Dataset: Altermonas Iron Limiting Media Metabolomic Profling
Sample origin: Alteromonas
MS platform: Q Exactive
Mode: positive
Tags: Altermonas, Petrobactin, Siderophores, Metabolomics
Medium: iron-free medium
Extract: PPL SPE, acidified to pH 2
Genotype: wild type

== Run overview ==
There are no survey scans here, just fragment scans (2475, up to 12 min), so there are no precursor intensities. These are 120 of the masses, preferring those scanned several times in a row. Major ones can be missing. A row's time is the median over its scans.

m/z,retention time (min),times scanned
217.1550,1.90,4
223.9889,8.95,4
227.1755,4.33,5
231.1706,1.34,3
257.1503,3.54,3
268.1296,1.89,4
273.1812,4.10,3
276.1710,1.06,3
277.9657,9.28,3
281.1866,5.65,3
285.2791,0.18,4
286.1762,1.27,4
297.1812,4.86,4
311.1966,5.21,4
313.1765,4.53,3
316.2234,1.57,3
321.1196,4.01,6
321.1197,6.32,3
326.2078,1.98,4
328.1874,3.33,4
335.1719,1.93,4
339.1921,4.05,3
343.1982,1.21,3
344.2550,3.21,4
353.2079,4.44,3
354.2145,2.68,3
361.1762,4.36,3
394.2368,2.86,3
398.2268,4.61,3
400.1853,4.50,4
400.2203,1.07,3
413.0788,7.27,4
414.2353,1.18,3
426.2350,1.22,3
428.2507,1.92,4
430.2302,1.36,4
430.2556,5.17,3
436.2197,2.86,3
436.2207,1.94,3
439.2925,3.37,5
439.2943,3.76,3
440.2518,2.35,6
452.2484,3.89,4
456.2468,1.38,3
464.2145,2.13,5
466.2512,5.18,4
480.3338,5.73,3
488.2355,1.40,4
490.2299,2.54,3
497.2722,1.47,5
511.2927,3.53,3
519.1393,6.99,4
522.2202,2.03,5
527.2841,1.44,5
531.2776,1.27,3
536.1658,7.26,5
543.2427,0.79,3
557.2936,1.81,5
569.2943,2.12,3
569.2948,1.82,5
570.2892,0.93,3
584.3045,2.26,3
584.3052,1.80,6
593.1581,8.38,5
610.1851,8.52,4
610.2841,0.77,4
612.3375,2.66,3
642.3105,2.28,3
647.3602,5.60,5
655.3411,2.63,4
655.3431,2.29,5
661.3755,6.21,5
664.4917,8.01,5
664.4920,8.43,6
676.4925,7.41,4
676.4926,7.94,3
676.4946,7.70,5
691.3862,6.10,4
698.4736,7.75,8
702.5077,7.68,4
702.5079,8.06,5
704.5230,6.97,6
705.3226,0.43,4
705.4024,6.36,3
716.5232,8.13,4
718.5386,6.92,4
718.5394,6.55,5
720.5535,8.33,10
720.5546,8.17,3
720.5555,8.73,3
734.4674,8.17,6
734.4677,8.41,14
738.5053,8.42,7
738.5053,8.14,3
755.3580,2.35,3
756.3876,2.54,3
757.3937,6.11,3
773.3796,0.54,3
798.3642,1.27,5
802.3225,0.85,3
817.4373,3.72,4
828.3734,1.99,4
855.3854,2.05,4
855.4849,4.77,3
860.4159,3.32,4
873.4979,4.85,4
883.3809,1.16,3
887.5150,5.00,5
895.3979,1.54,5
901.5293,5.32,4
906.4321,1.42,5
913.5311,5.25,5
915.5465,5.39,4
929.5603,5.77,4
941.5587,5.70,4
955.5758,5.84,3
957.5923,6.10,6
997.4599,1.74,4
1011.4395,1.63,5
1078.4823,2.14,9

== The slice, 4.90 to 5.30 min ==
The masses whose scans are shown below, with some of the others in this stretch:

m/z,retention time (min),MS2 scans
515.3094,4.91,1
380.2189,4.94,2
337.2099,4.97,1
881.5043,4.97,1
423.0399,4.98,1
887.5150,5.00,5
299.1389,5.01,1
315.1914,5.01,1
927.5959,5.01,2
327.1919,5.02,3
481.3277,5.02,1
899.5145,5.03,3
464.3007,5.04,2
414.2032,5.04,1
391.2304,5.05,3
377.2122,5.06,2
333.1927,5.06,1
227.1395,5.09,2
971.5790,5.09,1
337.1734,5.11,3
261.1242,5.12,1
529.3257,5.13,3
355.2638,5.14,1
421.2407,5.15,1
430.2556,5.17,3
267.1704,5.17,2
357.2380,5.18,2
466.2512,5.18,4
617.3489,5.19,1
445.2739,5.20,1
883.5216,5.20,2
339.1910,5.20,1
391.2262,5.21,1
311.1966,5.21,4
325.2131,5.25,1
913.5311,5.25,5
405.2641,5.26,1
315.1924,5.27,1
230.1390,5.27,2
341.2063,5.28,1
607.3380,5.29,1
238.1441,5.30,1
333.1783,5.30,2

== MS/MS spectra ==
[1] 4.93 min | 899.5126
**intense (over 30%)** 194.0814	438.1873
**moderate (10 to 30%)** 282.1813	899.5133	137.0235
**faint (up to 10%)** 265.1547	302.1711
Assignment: Best ion formula, uncertain: C46H71N6O12+. This ion alone may not settle the call.
Peak formulas, by exact mass:
m/z 899.5133 C46H71N6O12+ (precursor)
m/z 302.1711 C13H24N3O5+
m/z 282.1813 C14H24N3O3+
m/z 265.1547 C14H21N2O3+
m/z 194.0814 C10H12NO3+
m/z 137.0235 C7H5O3+

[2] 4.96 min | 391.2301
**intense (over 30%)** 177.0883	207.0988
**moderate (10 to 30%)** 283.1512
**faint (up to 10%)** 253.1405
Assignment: [M+H]+, C15H30N6O6, COCN(COC)c1nc(N(COC)COC)nc(N(COC)COC)n1, Hexa(methoxymethyl)melamine [level 2]. Compound class: Organonitrogen compounds.
Peak formulas, by exact mass:
m/z 253.1405 C9H21N2O6+
m/z 177.0883 C7H9N6+

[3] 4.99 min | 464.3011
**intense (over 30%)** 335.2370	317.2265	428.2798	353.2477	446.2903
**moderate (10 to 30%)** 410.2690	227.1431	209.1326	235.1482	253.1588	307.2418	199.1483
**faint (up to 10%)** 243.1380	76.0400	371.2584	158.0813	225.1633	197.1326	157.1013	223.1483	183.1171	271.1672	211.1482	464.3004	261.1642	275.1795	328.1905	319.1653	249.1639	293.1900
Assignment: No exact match. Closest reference: glycocholic acid, CC(CCC(=O)NCC(=O)O)C1CCC2C3C(O)CC4CC(O)CCC4(C)C3CC(O)C12C ([M+H]+ 466.3163), shifted by -2.0157 (-H2). Ion C26H42NO6+, neutral C26H41NO6. Probably two fewer hydrogens (one more ring or double bond); the site is not known. Treat the relationship as a lead only.
Peak formulas, by exact mass:
m/z 464.3004 C26H42NO6+ (precursor)
m/z 446.2903 C26H40NO5+ loss of H2O
m/z 428.2798 C26H38NO4+ loss of 2 H2O
m/z 410.2690 C26H36NO3+ loss of 3 H2O
m/z 353.2477 C24H33O2+
m/z 335.2370 C24H31O+
m/z 317.2265 C24H29+
m/z 307.2418 C23H31+
m/z 253.1588 C18H21O+
m/z 235.1482 C18H19+
m/z 227.1431 C16H19O+
m/z 225.1633 C17H21+
m/z 223.1483 C17H19+
m/z 211.1482 C16H19+
m/z 209.1326 C16H17+
m/z 199.1483 C15H19+
m/z 197.1326 C15H17+
m/z 183.1171 C14H15+
m/z 158.0813 C7H12NO3+
m/z 157.1013 C12H13+
m/z 76.0400 C2H6NO2+

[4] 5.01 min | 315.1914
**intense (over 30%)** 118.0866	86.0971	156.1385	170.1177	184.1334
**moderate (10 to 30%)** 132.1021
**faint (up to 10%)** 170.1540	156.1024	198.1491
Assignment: C15H27N2O5+; most likely C15H26N2O5 as [M+H]+. No structure assigned. Likely class: Carboxylic acids and derivatives.
Peak formulas, by exact mass:
m/z 198.1491 C11H20NO2+
m/z 184.1334 C10H18NO2+
m/z 170.1540 C10H20NO+
m/z 170.1177 C9H16NO2+
m/z 156.1385 C9H18NO+
m/z 156.1024 C8H14NO2+
m/z 132.1021 C6H14NO2+
m/z 118.0866 C5H12NO2+
m/z 86.0971 C5H12N+

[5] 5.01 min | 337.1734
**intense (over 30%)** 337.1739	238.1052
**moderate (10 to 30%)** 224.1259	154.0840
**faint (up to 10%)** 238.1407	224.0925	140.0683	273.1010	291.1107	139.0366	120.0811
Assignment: C15H26N2NaO5+; most likely C15H26N2O5 as [M+Na]+. No structure assigned. Likely class: Carboxylic acids and derivatives.
Peak formulas, by exact mass:
m/z 337.1739 C15H26N2NaO5+ (precursor)
m/z 238.1407 C11H21NNaO3+ loss of C4H5NO2
m/z 238.1052 C10H17NNaO4+ loss of C5H9NO
m/z 224.1259 C10H19NNaO3+
m/z 224.0925 C11H14NO4+
m/z 154.0840 C6H13NNaO2+
m/z 140.0683 C5H11NNaO2+
m/z 139.0366 C5H8NaO3+
m/z 120.0811 C8H10N+
Candidates for C15H26N2O5 [M+Na]+, with the chance of each:
CC(C)C(=O)C(=O)NC(C(=O)NC(C(=O)O)C(C)C)C(C)C (in silico), p=0.12
something else, p=0.88

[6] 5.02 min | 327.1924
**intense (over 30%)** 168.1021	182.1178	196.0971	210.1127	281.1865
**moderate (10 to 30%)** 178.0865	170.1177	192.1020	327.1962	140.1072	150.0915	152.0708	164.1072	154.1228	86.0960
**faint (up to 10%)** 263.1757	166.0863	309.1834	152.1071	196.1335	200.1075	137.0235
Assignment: C16H27N2O5+; most likely C16H26N2O5 as [M+H]+. No structure assigned.
Peak formulas, by exact mass:
m/z 281.1865 C15H25N2O3+ loss of CH2O2
m/z 263.1757 C15H23N2O2+ loss of CH2O2 + H2O
m/z 210.1127 C11H16NO3+
m/z 200.1075 C13H14NO+
m/z 196.1335 C11H18NO2+
m/z 196.0971 C10H14NO3+
m/z 192.1020 C11H14NO2+
m/z 182.1178 C10H16NO2+
m/z 178.0865 C10H12NO2+
m/z 170.1177 C9H16NO2+
m/z 168.1021 C9H14NO2+
m/z 166.0863 C9H12NO2+
m/z 164.1072 C10H14NO+
m/z 154.1228 C9H16NO+
m/z 152.1071 C9H14NO+
m/z 152.0708 C8H10NO2+
m/z 150.0915 C9H12NO+
m/z 140.1072 C8H14NO+
m/z 137.0235 C7H5O3+
m/z 86.0960 C5H12N+

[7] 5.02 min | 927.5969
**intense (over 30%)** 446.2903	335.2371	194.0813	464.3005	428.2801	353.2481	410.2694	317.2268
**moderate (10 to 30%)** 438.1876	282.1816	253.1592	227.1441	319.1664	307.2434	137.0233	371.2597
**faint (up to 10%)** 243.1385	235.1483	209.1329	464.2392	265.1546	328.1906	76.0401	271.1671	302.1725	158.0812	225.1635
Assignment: Appears at about the same time as scan 3, and together they fit one molecule, C26H41NO6, as [M+H]+ there and [2M+H]+ here. The ion is then C52H83N2O12+.
Peak formulas, by exact mass:
m/z 464.3005 C26H42NO6+
m/z 464.2392 C35H30N+
m/z 446.2903 C26H40NO5+
m/z 438.1876 C32H24NO+
m/z 428.2801 C26H38NO4+
m/z 410.2694 C26H36NO3+
m/z 371.2597 C24H35O3+
m/z 353.2481 C24H33O2+
m/z 335.2371 C24H31O+
m/z 328.1906 C20H26NO3+
m/z 319.1664 C17H23N2O4+
m/z 317.2268 C24H29+
m/z 307.2434 C23H31+
m/z 282.1816 C16H26O4+•
m/z 265.1546 C14H21N2O3+
m/z 253.1592 C18H21O+
m/z 243.1385 C16H19O2+
m/z 235.1483 C18H19+
m/z 227.1441 C16H19O+
m/z 225.1635 C17H21+
m/z 209.1329 C16H17+
m/z 194.0813 C10H12NO3+
m/z 158.0812 C7H12NO3+
m/z 137.0233 C7H5O3+
m/z 76.0401 C2H6NO2+

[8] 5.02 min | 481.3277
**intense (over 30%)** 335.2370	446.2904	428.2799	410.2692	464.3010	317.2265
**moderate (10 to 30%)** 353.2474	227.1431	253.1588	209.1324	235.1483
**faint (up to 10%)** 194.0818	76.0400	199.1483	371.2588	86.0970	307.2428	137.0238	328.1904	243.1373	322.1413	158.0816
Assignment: Elutes with scan 3, and the two masses fit one molecule, C26H41NO6, as [M+H]+ there and [M+NH4]+ here. Tentatively 7-oxo-glycodeoxycholate, CC(CCC(=O)NCC(=O)O)C1CCC2C3C(=O)CC4CC(O)CCC4(C)C3CC(O)C12C (C26H41NO6, [M+NH4]+). Likely class: Steroids and steroid derivatives.
Peak formulas, by exact mass:
m/z 464.3010 C26H42NO6+ loss of NH3
m/z 446.2904 C26H40NO5+ loss of H2O + NH3
m/z 428.2799 C26H38NO4+ loss of 2 H2O + NH3
m/z 410.2692 C26H36NO3+
m/z 371.2588 C24H35O3+
m/z 353.2474 C24H33O2+
m/z 335.2370 C24H31O+
m/z 317.2265 C24H29+
m/z 307.2428 C23H31+
m/z 253.1588 C18H21O+
m/z 243.1373 C16H19O2+
m/z 235.1483 C18H19+
m/z 227.1431 C16H19O+
m/z 209.1324 C16H17+
m/z 199.1483 C15H19+
m/z 194.0818 C10H12NO3+
m/z 158.0816 C7H12NO3+
m/z 137.0238 C7H5O3+
m/z 86.0970 C5H12N+
m/z 76.0400 C2H6NO2+
Candidates for C26H41NO6 [M+NH4]+, with the chance of each:
7-oxo-glycodeoxycholate, CC(CCC(=O)NCC(=O)O)C1CCC2C3C(=O)CC4CC(O)CCC4(C)C3CC(O)C12C, p=0.60
something else, p=0.40

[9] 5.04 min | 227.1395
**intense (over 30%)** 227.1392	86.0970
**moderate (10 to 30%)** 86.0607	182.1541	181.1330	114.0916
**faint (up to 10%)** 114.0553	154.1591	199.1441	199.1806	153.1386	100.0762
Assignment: The ion is C11H19N2O3+. Likely class: Carboxylic acids and derivatives.
Peak formulas, by exact mass:
m/z 227.1392 C11H19N2O3+ (precursor)
m/z 199.1441 C10H19N2O2+ loss of CO
m/z 181.1330 C10H17N2O+ loss of CH2O2
m/z 153.1386 C9H17N2+ loss of C2H2O3
m/z 114.0916 C6H12NO+
m/z 114.0553 C5H8NO2+
m/z 100.0762 C5H10NO+
m/z 86.0970 C5H12N+
m/z 86.0607 C4H8NO+

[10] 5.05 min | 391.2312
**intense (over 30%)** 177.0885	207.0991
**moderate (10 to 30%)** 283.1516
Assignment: Hexa(methoxymethyl)melamine, C15H30N6O6, [M+H]+, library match (level 2). SMILES COCN(COC)c1nc(N(COC)COC)nc(N(COC)COC)n1. Class: Organic nitrogen compounds / Organonitrogen compounds.
Peak formulas, by exact mass:
m/z 207.0991 C8H11N6O+
m/z 177.0885 C7H9N6+

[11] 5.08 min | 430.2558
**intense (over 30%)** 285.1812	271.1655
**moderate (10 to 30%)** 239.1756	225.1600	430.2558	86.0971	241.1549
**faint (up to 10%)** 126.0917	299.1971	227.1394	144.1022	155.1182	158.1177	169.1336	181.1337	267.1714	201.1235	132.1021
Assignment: C20H36N3O7+; most likely C20H35N3O7 as [M+H]+. No structure assigned. Likely class: Carboxylic acids and derivatives.
Peak formulas, by exact mass:
m/z 430.2558 C20H36N3O7+ (precursor)
m/z 299.1971 C15H27N2O4+
m/z 285.1812 C14H25N2O4+
m/z 271.1655 C13H23N2O4+
m/z 267.1714 C14H23N2O3+
m/z 241.1549 C12H21N2O3+
m/z 239.1756 C13H23N2O2+
m/z 227.1394 C11H19N2O3+
m/z 225.1600 C12H21N2O2+
m/z 201.1235 C9H17N2O3+
m/z 181.1337 C10H17N2O+
m/z 169.1336 C9H17N2O+
m/z 158.1177 C8H16NO2+
m/z 155.1182 C8H15N2O+
m/z 144.1022 C7H14NO2+
m/z 132.1021 C6H14NO2+
m/z 126.0917 C7H12NO+
m/z 86.0971 C5H12N+

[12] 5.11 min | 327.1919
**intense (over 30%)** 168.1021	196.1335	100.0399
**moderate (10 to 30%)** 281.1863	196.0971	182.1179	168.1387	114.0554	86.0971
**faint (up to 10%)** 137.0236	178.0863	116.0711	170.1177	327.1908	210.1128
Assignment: C16H27N2O5+; most likely C16H26N2O5 as [M+H]+. No structure assigned.
Peak formulas, by exact mass:
m/z 327.1908 C16H27N2O5+ (precursor)
m/z 281.1863 C15H25N2O3+ loss of CH2O2
m/z 210.1128 C11H16NO3+
m/z 196.1335 C11H18NO2+
m/z 196.0971 C10H14NO3+
m/z 182.1179 C10H16NO2+
m/z 178.0863 C10H12NO2+
m/z 170.1177 C9H16NO2+
m/z 168.1387 C10H18NO+
m/z 168.1021 C9H14NO2+
m/z 137.0236 C7H5O3+
m/z 116.0711 C5H10NO2+
m/z 114.0554 C5H8NO2+
m/z 100.0399 C4H6NO2+
m/z 86.0971 C5H12N+

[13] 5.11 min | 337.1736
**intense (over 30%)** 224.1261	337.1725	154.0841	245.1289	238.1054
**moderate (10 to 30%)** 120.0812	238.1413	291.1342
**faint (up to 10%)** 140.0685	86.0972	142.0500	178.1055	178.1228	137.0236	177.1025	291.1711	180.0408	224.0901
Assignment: C15H26N2NaO5+; most likely C15H26N2O5 as [M+Na]+. No structure assigned. Likely class: Carboxylic acids and derivatives.
Peak formulas, by exact mass:
m/z 337.1725 C15H26N2NaO5+ (precursor)
m/z 245.1289 C14H17N2O2+
m/z 238.1413 C11H21NNaO3+ loss of C4H5NO2
m/z 238.1054 C10H17NNaO4+ loss of C5H9NO
m/z 224.1261 C10H19NNaO3+
m/z 224.0901 C9H15NNaO4+
m/z 178.1228 C11H16NO+
m/z 177.1025 C10H13N2O+
m/z 154.0841 C6H13NNaO2+
m/z 142.0500 C6H8NO3+
m/z 140.0685 C5H11NNaO2+
m/z 137.0236 C7H5O3+
m/z 120.0812 C8H10N+
m/z 86.0972 C5H12N+
Candidates for C15H26N2O5 [M+Na]+, with the chance of each:
CC(C)C(=O)C(=O)NC(C(=O)NC(C(=O)O)C(C)C)C(C)C (in silico), p=0.12
something else, p=0.88

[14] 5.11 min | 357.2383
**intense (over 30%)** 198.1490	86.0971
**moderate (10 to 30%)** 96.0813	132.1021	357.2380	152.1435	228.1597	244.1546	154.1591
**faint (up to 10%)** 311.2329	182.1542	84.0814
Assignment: C18H33N2O5+; most likely C18H32N2O5 as [M+H]+. No structure assigned. Likely class: Carboxylic acids and derivatives.
Peak formulas, by exact mass:
m/z 357.2380 C18H33N2O5+ (precursor)
m/z 311.2329 C17H31N2O3+ loss of CH2O2
m/z 244.1546 C12H22NO4+
m/z 228.1597 C12H22NO3+
m/z 198.1490 C11H20NO2+
m/z 182.1542 C11H20NO+
m/z 154.1591 C10H20N+
m/z 152.1435 C10H18N+
m/z 132.1021 C6H14NO2+
m/z 96.0813 C6H10N+
m/z 86.0971 C5H12N+
m/z 84.0814 C5H10N+

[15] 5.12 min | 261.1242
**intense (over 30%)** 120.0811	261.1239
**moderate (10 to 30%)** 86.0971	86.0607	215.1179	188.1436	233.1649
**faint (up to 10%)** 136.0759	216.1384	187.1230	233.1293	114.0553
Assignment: C14H17N2O3+; most likely C14H16N2O3 as [M+H]+. No structure assigned. Likely class: Carboxylic acids and derivatives.
Peak formulas, by exact mass:
m/z 261.1239 C14H17N2O3+ (precursor)
m/z 233.1293 C13H17N2O2+ loss of CO
m/z 215.1179 C13H15N2O+ loss of CH2O2
m/z 187.1230 C12H15N2+ loss of C2H2O3
m/z 136.0759 C8H10NO+
m/z 120.0811 C8H10N+
m/z 114.0553 C5H8NO2+
m/z 86.0971 C5H12N+
m/z 86.0607 C4H8NO+
Candidates for C14H16N2O3 [M+H]+, with the chance of each:
cyclo(Phe-4-Hyp), O=C1C(Cc2ccccc2)N=C(O)C2CC(O)CN12, p=0.26
cyclo(-L-Phe-D-6-Hyp), O=C1C(Cc2ccccc2)N=C(O)C2(O)CCCN12, p=0.10
3S-hydroxylcyclo(S-Pro-S-Phe), O=C1NC(Cc2ccccc2)C(=O)N2C(O)CCC12, p=0.04
something else, p=0.60

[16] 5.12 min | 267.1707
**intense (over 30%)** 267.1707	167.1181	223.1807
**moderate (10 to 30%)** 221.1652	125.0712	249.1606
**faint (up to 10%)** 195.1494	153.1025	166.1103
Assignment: The ion is C14H23N2O3+. Likely class: Diazines.
Peak formulas, by exact mass:
m/z 267.1707 C14H23N2O3+ (precursor)
m/z 249.1606 C14H21N2O2+ loss of H2O
m/z 223.1807 C13H23N2O+ loss of CO2
m/z 221.1652 C13H21N2O+ loss of CH2O2
m/z 195.1494 C11H19N2O+ loss of C3H4O2
m/z 167.1181 C9H15N2O+
m/z 153.1025 C8H13N2O+
m/z 125.0712 C6H9N2O+

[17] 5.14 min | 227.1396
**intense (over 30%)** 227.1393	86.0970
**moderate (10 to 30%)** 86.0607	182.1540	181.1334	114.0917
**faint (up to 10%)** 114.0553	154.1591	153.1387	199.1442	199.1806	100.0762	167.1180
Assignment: The ion is C11H19N2O3+. Likely class: Carboxylic acids and derivatives.
Peak formulas, by exact mass:
m/z 227.1393 C11H19N2O3+ (precursor)
m/z 199.1442 C10H19N2O2+ loss of CO
m/z 181.1334 C10H17N2O+ loss of CH2O2
m/z 167.1180 C9H15N2O+ loss of C2H4O2
m/z 153.1387 C9H17N2+ loss of C2H2O3
m/z 114.0917 C6H12NO+
m/z 114.0553 C5H8NO2+
m/z 100.0762 C5H10NO+
m/z 86.0970 C5H12N+
m/z 86.0607 C4H8NO+

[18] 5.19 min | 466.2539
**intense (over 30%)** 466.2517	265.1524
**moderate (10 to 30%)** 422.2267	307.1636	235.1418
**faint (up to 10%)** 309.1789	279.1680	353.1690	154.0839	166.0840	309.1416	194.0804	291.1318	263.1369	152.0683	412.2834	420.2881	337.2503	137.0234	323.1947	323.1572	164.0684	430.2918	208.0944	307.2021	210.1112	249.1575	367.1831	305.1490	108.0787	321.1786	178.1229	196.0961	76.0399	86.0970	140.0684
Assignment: C21H37N3NaO7+; most likely C21H37N3O7 as [M+Na]+. No structure assigned.
Peak formulas, by exact mass:
m/z 466.2517 C21H37N3NaO7+ (precursor)
m/z 422.2267 C19H33N3NaO6+ loss of C2H4O
m/z 367.1831 C16H28N2NaO6+ loss of C5H9NO
m/z 353.1690 C15H26N2NaO6+
m/z 337.2503 C19H33N2O3+
m/z 323.1947 C15H28N2NaO4+
m/z 323.1572 C14H24N2NaO5+
m/z 321.1786 C15H26N2NaO4+
m/z 309.1789 C14H26N2NaO4+
m/z 309.1416 C13H22N2NaO5+
m/z 307.1636 C14H24N2NaO4+
m/z 305.1490 C14H22N2NaO4+
m/z 291.1318 C13H20N2NaO4+
m/z 279.1680 C13H24N2NaO3+
m/z 265.1524 C12H22N2NaO3+
m/z 263.1369 C12H20N2NaO3+
m/z 249.1575 C12H22N2NaO2+
m/z 235.1418 C11H20N2NaO2+
m/z 210.1112 C9H17NNaO3+
m/z 208.0944 C9H15NNaO3+
m/z 196.0961 C10H14NO3+
m/z 178.1229 C11H16NO+
m/z 166.0840 C7H13NNaO2+
m/z 164.0684 C7H11NNaO2+
m/z 154.0839 C6H13NNaO2+
m/z 152.0683 C6H11NNaO2+
m/z 140.0684 C5H11NNaO2+
m/z 137.0234 C7H5O3+
m/z 108.0787 C5H11NNa+
m/z 86.0970 C5H12N+
m/z 76.0399 C2H6NO2+

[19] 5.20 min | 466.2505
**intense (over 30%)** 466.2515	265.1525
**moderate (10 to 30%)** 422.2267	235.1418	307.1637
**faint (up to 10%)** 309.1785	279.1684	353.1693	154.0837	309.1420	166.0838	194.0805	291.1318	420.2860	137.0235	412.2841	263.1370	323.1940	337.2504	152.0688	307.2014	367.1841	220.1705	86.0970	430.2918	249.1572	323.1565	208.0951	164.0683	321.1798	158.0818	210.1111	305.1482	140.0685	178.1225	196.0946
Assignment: C21H37N3NaO7+; most likely C21H37N3O7 as [M+Na]+. No structure assigned. This scan alone may not settle the call.
Peak formulas, by exact mass:
m/z 466.2515 C21H37N3NaO7+ (precursor)
m/z 422.2267 C19H33N3NaO6+ loss of C2H4O
m/z 367.1841 C16H28N2NaO6+ loss of C5H9NO
m/z 353.1693 C15H26N2NaO6+
m/z 337.2504 C19H33N2O3+
m/z 323.1940 C15H28N2NaO4+
m/z 309.1785 C14H26N2NaO4+
m/z 309.1420 C13H22N2NaO5+
m/z 307.2014 C17H27N2O3+
m/z 307.1637 C14H24N2NaO4+
m/z 305.1482 C14H22N2NaO4+
m/z 291.1318 C13H20N2NaO4+
m/z 279.1684 C13H24N2NaO3+
m/z 265.1525 C12H22N2NaO3+
m/z 263.1370 C12H20N2NaO3+
m/z 249.1572 C12H22N2NaO2+
m/z 235.1418 C11H20N2NaO2+
m/z 220.1705 C14H22NO+
m/z 210.1111 C9H17NNaO3+
m/z 208.0951 C9H15NNaO3+
m/z 196.0946 C8H15NNaO3+
m/z 194.0805 C10H12NO3+
m/z 178.1225 C11H16NO+
m/z 166.0838 C7H13NNaO2+
m/z 164.0683 C7H11NNaO2+
m/z 158.0818 C7H12NO3+
m/z 154.0837 C6H13NNaO2+
m/z 152.0688 C6H11NNaO2+
m/z 140.0685 C5H11NNaO2+
m/z 137.0235 C7H5O3+
m/z 86.0970 C5H12N+

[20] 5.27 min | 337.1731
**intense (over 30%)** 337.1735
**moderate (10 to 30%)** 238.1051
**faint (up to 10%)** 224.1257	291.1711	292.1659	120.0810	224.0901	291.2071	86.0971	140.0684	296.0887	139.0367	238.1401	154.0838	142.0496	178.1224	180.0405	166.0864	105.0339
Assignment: C15H26N2NaO5+; most likely C15H26N2O5 as [M+Na]+. No structure assigned. Likely class: Carboxylic acids and derivatives.
Peak formulas, by exact mass:
m/z 337.1735 C15H26N2NaO5+ (precursor)
m/z 238.1051 C10H17NNaO4+ loss of C5H9NO
m/z 224.1257 C10H19NNaO3+
m/z 224.0901 C9H15NNaO4+
m/z 178.1224 C11H16NO+
m/z 166.0864 C9H12NO2+
m/z 154.0838 C6H13NNaO2+
m/z 142.0496 C6H8NO3+
m/z 140.0684 C5H11NNaO2+
m/z 139.0367 C5H8NaO3+
m/z 120.0810 C8H10N+
m/z 105.0339 C7H5O+
m/z 86.0971 C5H12N+

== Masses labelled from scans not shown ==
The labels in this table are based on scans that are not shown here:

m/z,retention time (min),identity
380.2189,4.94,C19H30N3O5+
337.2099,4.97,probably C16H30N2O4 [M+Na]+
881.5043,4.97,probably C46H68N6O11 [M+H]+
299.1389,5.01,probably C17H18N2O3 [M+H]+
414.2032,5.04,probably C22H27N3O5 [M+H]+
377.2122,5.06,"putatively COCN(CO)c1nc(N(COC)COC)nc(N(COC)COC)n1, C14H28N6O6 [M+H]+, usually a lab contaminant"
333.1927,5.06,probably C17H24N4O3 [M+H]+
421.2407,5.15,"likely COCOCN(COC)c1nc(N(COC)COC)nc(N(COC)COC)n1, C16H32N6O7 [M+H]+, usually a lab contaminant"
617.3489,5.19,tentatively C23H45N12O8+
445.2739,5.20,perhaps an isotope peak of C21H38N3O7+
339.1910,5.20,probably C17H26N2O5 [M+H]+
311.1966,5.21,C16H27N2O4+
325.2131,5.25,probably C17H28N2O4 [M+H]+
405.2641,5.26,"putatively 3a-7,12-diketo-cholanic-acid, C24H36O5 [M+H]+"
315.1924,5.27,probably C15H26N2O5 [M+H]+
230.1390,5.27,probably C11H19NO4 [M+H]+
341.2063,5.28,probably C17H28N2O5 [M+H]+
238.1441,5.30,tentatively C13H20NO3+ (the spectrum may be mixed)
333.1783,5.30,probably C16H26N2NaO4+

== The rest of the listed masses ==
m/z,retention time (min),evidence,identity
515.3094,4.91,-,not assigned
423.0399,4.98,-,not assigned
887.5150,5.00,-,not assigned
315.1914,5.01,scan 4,probably C15H26N2O5 [M+H]+
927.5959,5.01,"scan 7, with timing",probably [2M+H]+ of the molecule that gives 481.3277 (tentatively 7-oxo-glycodeoxycholate)
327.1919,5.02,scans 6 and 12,probably C16H26N2O5 [M+H]+
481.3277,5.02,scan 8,"tentatively 7-oxo-glycodeoxycholate, C26H41NO6 [M+NH4]+"
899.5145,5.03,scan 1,tentatively C46H71N6O12+
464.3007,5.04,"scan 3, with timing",probably [M+H]+ of the molecule that gives 481.3277 (tentatively 7-oxo-glycodeoxycholate)
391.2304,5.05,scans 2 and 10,"putatively Hexa(methoxymethyl)melamine, C15H30N6O6 [M+H]+, usually a lab contaminant"
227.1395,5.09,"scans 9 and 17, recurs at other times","C11H19N2O3+ (perhaps background, or a peak's tail)"
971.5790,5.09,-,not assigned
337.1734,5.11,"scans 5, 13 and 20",probably C15H26N2O5 [M+Na]+
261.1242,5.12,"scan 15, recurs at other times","probably C14H16N2O3 [M+H]+ (perhaps background, or a peak's tail)"
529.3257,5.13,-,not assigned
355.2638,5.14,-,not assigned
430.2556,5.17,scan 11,probably C20H35N3O7 [M+H]+
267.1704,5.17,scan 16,C14H23N2O3+
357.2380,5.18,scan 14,probably C18H32N2O5 [M+H]+
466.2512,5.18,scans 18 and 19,probably C21H37N3O7 [M+Na]+
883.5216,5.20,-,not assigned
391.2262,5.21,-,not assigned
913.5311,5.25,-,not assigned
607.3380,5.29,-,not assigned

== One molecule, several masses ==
- At 5.02 min, 3 masses probably come from one molecule, tentatively 7-oxo-glycodeoxycholate (C26H41NO6): 481.3277 [M+NH4]+, 464.3007 [M+H]+ and 927.5959 [2M+H]+.